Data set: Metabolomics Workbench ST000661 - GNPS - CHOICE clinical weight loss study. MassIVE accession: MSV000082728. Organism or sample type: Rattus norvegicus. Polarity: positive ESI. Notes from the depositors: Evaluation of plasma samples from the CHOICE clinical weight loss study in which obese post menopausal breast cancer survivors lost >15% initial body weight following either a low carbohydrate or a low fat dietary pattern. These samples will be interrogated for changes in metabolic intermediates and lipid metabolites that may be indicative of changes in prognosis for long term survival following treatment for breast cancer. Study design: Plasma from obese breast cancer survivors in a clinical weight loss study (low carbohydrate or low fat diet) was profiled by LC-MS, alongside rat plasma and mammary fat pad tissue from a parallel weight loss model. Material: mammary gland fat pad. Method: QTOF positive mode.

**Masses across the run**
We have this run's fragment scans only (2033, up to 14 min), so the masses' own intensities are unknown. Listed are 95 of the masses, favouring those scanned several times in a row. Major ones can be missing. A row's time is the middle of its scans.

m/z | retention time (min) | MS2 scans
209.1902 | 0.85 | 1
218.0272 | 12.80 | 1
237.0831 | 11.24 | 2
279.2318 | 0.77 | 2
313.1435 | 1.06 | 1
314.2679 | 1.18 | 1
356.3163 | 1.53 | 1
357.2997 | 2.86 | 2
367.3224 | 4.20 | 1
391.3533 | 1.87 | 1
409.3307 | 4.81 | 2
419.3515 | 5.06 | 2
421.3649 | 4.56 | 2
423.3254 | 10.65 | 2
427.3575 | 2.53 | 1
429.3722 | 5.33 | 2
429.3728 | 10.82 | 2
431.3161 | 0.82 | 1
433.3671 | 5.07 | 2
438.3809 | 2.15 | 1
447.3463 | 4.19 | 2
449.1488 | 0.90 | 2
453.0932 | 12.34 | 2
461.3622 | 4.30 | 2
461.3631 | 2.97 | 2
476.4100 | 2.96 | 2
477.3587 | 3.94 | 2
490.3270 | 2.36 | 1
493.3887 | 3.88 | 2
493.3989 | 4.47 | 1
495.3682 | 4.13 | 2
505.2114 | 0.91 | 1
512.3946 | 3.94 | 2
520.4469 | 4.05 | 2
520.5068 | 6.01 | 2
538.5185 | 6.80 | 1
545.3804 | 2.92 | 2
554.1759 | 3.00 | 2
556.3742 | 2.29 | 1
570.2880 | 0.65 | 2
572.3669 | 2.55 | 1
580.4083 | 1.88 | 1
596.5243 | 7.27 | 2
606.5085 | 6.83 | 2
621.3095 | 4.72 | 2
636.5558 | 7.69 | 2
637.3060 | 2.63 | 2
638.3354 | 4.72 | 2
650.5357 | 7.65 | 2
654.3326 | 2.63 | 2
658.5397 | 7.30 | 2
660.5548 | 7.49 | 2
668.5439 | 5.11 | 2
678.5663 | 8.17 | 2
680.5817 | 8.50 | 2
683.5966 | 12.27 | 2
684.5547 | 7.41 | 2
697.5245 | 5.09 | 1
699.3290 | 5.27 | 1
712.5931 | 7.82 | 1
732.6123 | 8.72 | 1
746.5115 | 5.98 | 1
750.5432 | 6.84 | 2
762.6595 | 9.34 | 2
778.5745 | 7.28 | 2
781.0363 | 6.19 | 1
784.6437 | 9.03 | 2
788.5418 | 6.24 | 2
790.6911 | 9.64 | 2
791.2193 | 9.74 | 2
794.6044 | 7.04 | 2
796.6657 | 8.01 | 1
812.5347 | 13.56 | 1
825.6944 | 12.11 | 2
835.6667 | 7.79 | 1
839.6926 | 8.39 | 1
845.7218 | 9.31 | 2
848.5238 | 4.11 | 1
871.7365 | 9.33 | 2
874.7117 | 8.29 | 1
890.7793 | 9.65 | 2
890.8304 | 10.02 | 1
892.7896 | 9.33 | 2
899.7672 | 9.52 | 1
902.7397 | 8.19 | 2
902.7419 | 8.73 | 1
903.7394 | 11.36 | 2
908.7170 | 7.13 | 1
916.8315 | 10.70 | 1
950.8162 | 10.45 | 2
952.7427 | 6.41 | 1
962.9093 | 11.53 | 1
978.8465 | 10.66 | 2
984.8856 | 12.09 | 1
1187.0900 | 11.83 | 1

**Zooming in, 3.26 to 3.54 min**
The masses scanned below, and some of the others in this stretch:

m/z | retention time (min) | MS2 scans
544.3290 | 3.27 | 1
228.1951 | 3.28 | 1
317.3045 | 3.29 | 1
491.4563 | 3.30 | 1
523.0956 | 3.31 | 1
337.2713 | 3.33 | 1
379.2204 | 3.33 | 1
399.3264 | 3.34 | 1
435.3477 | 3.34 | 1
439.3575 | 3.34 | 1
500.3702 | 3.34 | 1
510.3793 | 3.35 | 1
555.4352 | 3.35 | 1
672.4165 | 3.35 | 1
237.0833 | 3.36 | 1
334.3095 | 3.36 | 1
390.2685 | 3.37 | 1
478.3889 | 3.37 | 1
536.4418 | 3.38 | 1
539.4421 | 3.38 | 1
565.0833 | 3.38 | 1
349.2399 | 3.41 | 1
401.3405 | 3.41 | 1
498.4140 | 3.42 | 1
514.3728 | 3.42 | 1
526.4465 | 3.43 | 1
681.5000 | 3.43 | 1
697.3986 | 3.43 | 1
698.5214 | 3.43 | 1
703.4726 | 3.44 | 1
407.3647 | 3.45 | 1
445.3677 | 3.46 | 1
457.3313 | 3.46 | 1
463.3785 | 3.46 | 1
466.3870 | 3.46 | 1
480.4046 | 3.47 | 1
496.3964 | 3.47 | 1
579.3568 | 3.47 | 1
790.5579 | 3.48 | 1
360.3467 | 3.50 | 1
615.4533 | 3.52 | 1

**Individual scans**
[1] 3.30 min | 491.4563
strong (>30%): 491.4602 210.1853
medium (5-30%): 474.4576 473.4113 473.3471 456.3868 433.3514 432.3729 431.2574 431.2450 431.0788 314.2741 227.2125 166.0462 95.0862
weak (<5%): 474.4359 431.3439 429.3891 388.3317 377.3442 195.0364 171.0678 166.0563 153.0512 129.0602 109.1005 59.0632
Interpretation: Ion formula C31H59N2O2+; adduct and structure open. This scan alone may not settle the call.

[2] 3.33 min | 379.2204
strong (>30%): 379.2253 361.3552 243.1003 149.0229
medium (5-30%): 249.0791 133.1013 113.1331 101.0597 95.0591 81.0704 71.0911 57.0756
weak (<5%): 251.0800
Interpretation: Small ions: 133.1013 C10H13+, 113.1331 C8H17+, 81.0704 C6H9+. No confident formula. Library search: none.

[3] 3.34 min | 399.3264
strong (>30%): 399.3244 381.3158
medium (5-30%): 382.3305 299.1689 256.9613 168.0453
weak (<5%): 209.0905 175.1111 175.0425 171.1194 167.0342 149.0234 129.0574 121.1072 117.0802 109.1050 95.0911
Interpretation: Best ion formula, uncertain: C27H43O2+. This scan alone may not settle the call.

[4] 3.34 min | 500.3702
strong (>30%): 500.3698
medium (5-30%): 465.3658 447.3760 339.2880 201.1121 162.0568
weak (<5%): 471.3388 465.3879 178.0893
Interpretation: Ion formula C29H51NNaO4+; adduct and structure open. This ion alone may not settle the call.

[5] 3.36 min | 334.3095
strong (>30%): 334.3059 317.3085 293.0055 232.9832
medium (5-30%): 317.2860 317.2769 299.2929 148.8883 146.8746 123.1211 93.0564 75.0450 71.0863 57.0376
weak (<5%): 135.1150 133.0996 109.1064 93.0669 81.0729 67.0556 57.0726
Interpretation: Small ions: 75.0450 C3H7O2+, 71.0863 C5H11+. No confident formula. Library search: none.

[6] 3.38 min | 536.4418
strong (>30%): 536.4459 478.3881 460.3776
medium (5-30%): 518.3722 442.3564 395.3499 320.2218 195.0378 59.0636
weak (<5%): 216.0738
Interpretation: Ranked ion formulas (unconfirmed): C31H58N3O4+ 0.13. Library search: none.

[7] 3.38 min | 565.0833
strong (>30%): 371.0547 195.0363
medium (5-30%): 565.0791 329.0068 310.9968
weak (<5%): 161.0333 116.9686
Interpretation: Ranked ion formulas (unconfirmed): C16H27N2O16P2+ 0.10. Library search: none.

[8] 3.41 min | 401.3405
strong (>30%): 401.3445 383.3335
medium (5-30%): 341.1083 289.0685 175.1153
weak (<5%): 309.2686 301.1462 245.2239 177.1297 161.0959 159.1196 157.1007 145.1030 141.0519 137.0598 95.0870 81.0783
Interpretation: Ion formula C27H45O2+; adduct and structure open. Confidence 0.93. Likely class: Steroids and steroid derivatives.
Fragment ions:
- 137.0598 C8H9O2+
- 157.1007 C12H13+
- 383.3335 C27H43O+ loss of H2O
- 401.3445 C27H45O2+ (precursor)
Ranked candidates for C27H44O2 [M+H]+:
- CC(C)CCCC(C)C1CCC2C3=C(CCC21C)C1(C)CCC(O)CC1CC3=O: 0.12
- cholesta-5,7-dien-3beta,4beta-diol, CC(C)CCCC(C)C1CCC2C3=CC=C4C(O)C(O)CCC4(C)C3CCC21C: 0.08
- CC(C)CCCC(C)C1CCC2C3=C(C(=O)CC21C)C1(C)CCC(O)CC1CC3: 0.07
- 5.alpha.Cholest-7-ene-3.beta.ol-6-one, CC(C)CCCC(C)C1CCC2C3=CC(=O)C4CC(O)CCC4(C)C3CCC21C: 0.04
- other: 0.69

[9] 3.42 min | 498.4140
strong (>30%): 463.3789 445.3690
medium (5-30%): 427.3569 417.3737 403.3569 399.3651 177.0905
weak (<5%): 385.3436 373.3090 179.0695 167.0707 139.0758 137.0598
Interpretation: Ion C29H56NO5+, likely [M+NH4]+ of C29H52O5; structure open. Confidence 0.98.
Fragment ions:
- 177.0905 C11H13O2+
- 399.3651 C28H47O+
- 403.3569 C27H47O2+
- 417.3737 C28H49O2+
- 427.3569 C29H47O2+
- 445.3690 C29H49O3+ loss of 2 H2O + NH3
- 463.3789 C29H51O4+ loss of H2O + NH3

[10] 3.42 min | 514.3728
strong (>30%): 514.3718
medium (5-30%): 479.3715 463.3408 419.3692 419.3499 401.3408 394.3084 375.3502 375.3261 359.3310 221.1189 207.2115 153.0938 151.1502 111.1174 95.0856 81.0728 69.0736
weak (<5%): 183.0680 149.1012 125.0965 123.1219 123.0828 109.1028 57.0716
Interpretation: Best ion formula, uncertain: C28H52NO7+. This scan alone may not settle the call.

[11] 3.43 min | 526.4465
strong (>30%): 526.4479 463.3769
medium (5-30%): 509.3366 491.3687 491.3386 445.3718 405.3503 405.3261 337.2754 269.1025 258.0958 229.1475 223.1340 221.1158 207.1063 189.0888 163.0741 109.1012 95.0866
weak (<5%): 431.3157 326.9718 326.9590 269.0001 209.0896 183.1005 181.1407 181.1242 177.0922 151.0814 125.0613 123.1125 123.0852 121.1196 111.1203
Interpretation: Small ions: 109.1012 C8H13+, 95.0866 C7H11+. No confident formula. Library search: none.

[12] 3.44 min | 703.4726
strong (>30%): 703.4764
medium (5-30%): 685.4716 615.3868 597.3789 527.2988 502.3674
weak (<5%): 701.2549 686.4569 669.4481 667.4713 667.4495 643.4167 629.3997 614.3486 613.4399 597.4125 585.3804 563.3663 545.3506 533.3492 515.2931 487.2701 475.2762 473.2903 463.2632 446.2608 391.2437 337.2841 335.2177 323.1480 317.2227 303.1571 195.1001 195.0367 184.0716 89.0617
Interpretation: Best ion formula, uncertain: C37H69NO9P+. The selected precursor is its M+1 isotope peak. Confidence 0.51.

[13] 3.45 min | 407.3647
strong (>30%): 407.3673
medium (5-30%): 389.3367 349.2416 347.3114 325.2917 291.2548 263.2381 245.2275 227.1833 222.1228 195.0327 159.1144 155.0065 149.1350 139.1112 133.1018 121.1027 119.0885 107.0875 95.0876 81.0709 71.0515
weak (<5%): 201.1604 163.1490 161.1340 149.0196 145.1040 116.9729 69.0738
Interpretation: Small ions: 163.1490 C12H19+, 133.1018 C10H13+, 81.0709 C6H9+. No confident formula. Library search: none.

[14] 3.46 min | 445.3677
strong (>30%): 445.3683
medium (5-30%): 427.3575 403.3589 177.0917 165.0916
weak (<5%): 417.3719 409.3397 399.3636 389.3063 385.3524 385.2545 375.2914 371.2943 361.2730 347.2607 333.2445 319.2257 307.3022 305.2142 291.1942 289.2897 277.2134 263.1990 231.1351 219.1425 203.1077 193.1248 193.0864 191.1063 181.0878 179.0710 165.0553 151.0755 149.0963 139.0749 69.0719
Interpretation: Ion formula C29H49O3+; adduct and structure open. Confidence 0.98.
Fragment ions:
- 139.0749 C8H11O2+
- 149.0963 C10H13O+
- 151.0755 C9H11O2+
- 165.0553 C9H9O3+
- 165.0916 C10H13O2+
- 177.0917 C11H13O2+
- 179.0710 C10H11O3+
- 191.1063 C12H15O2+
- 193.0864 C11H13O3+
- 203.1077 C13H15O2+
- 289.2897 C21H37+
- 307.3022 C21H39O+
- 319.2257 C20H31O3+
- 333.2445 C21H33O3+
- 347.2607 C22H35O3+ loss of C7H14
- 361.2730 C23H37O3+ loss of C6H12
- 371.2943 C25H39O2+ loss of C4H10O
- 375.2914 C24H39O3+ loss of C5H10
- 389.3063 C25H41O3+ loss of C4H8
- 399.3636 C28H47O+ loss of CH2O2
- 403.3589 C27H47O2+ loss of C2H2O
- 417.3719 C28H49O2+ loss of CO
- 427.3575 C29H47O2+ loss of H2O
- 445.3683 C29H49O3+ (precursor)

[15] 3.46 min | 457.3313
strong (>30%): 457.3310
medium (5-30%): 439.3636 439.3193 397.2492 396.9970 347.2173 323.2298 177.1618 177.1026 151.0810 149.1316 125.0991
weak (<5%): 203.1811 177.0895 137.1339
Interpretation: Best ion formula, uncertain: C29H45O4+. This scan alone may not settle the call.

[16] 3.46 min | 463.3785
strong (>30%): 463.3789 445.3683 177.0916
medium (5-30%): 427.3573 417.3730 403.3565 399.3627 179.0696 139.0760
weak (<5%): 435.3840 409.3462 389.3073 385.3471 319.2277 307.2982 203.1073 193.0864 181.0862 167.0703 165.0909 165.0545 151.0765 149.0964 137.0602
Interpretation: Comes out with scan 9, and the two masses fit one molecule, C29H52O5, as [M+NH4]+ there and [M+H-H2O]+ here. So this ion is probably C29H51O4+.
Fragment ions:
- 137.0602 C8H9O2+
- 139.0760 C8H11O2+
- 167.0703 C9H11O3+
- 177.0916 C11H13O2+
- 179.0696 C10H11O3+
- 385.3471 C27H45O+ loss of C2H6O3
- 399.3627 C28H47O+ loss of CH2O2 + H2O
- 403.3565 C27H47O2+ loss of C2H4O2
- 417.3730 C28H49O2+ loss of CH2O2
- 427.3573 C29H47O2+ loss of 2 H2O
- 445.3683 C29H49O3+ loss of H2O
- 463.3789 C29H51O4+ (precursor)

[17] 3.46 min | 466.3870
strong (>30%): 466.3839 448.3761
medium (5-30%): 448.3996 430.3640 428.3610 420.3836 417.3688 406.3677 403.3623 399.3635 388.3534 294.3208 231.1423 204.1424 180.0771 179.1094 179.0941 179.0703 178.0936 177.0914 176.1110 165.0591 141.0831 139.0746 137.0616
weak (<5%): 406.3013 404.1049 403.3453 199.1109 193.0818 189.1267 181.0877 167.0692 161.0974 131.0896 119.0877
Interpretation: Losses from the precursor: CH2O2 to 420.3836, C2H4O2 to 406.3677. No confident formula. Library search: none.

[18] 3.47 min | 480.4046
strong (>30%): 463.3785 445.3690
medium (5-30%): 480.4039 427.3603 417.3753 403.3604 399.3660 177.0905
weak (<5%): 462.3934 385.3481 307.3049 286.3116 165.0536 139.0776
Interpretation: Ion formula C29H54NO4+; adduct and structure open. Confidence 1.00.
Fragment ions:
- 177.0905 C11H13O2+
- 403.3604 C27H47O2+ loss of C2H7NO2
- 417.3753 C28H49O2+ loss of CH5NO2
- 427.3603 C29H47O2+ loss of 2 H2O + NH3
- 445.3690 C29H49O3+ loss of H2O + NH3
- 463.3785 C29H51O4+ loss of NH3
- 480.4039 C29H54NO4+ (precursor)

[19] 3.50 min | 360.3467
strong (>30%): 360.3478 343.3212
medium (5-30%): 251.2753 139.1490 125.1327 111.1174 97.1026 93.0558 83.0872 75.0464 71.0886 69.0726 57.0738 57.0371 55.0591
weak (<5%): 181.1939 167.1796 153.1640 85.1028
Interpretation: Tentatively the lipid MG O-18:1 (C21H42O3, [M+NH4]+). Confidence 0.65.
Fragment ions:
- 93.0558 C3H9O3+
- 111.1174 C8H15+
- 125.1327 C9H17+
- 139.1490 C10H19+
- 251.2753 C18H35+
- 343.3212 C21H43O3+ loss of NH3
- 360.3478 C21H46NO3+ (precursor)

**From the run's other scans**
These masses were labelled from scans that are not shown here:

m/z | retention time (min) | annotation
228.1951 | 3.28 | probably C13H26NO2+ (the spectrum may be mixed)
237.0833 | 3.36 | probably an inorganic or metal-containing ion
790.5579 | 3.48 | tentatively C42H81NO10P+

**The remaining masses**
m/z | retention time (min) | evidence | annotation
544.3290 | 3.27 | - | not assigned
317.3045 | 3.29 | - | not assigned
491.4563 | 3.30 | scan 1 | probably C31H59N2O2+
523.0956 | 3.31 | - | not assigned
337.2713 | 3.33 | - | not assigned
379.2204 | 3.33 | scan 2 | not assigned
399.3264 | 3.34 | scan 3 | tentatively C27H43O2+
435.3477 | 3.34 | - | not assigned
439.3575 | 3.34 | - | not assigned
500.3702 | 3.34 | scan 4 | probably C29H51NNaO4+
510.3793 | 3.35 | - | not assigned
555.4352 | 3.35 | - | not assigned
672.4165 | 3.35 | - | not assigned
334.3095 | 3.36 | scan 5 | not assigned
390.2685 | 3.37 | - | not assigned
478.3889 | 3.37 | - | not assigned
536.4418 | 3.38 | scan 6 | not assigned
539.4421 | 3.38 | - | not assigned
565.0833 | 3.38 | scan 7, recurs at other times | not assigned (perhaps background, or a peak's tail)
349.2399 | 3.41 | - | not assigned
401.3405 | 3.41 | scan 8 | C27H45O2+
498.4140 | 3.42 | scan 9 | probably C29H52O5 [M+NH4]+
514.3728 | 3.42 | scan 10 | tentatively C28H52NO7+
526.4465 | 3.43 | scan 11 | not assigned
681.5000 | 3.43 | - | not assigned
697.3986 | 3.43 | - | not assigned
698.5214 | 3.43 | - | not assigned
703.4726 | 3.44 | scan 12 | perhaps an isotope peak of C37H69NO9P+
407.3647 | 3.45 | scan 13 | not assigned
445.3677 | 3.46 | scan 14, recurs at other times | C29H49O3+ (perhaps background, or a peak's tail)
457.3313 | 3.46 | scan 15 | tentatively C29H45O4+
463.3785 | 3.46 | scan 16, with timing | probably [M+H-H2O]+ of the molecule that gives 498.4140 (C29H52O5)
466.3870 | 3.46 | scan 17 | not assigned
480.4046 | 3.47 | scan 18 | C29H54NO4+
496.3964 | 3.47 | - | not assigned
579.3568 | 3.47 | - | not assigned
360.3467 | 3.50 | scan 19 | tentatively MG O-18:1, C21H42O3 [M+NH4]+
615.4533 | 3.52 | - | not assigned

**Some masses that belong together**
- At 3.42 min, 2 masses probably come from one molecule, C29H52O5: 498.4140 [M+NH4]+ and 463.3785 [M+H-H2O]+.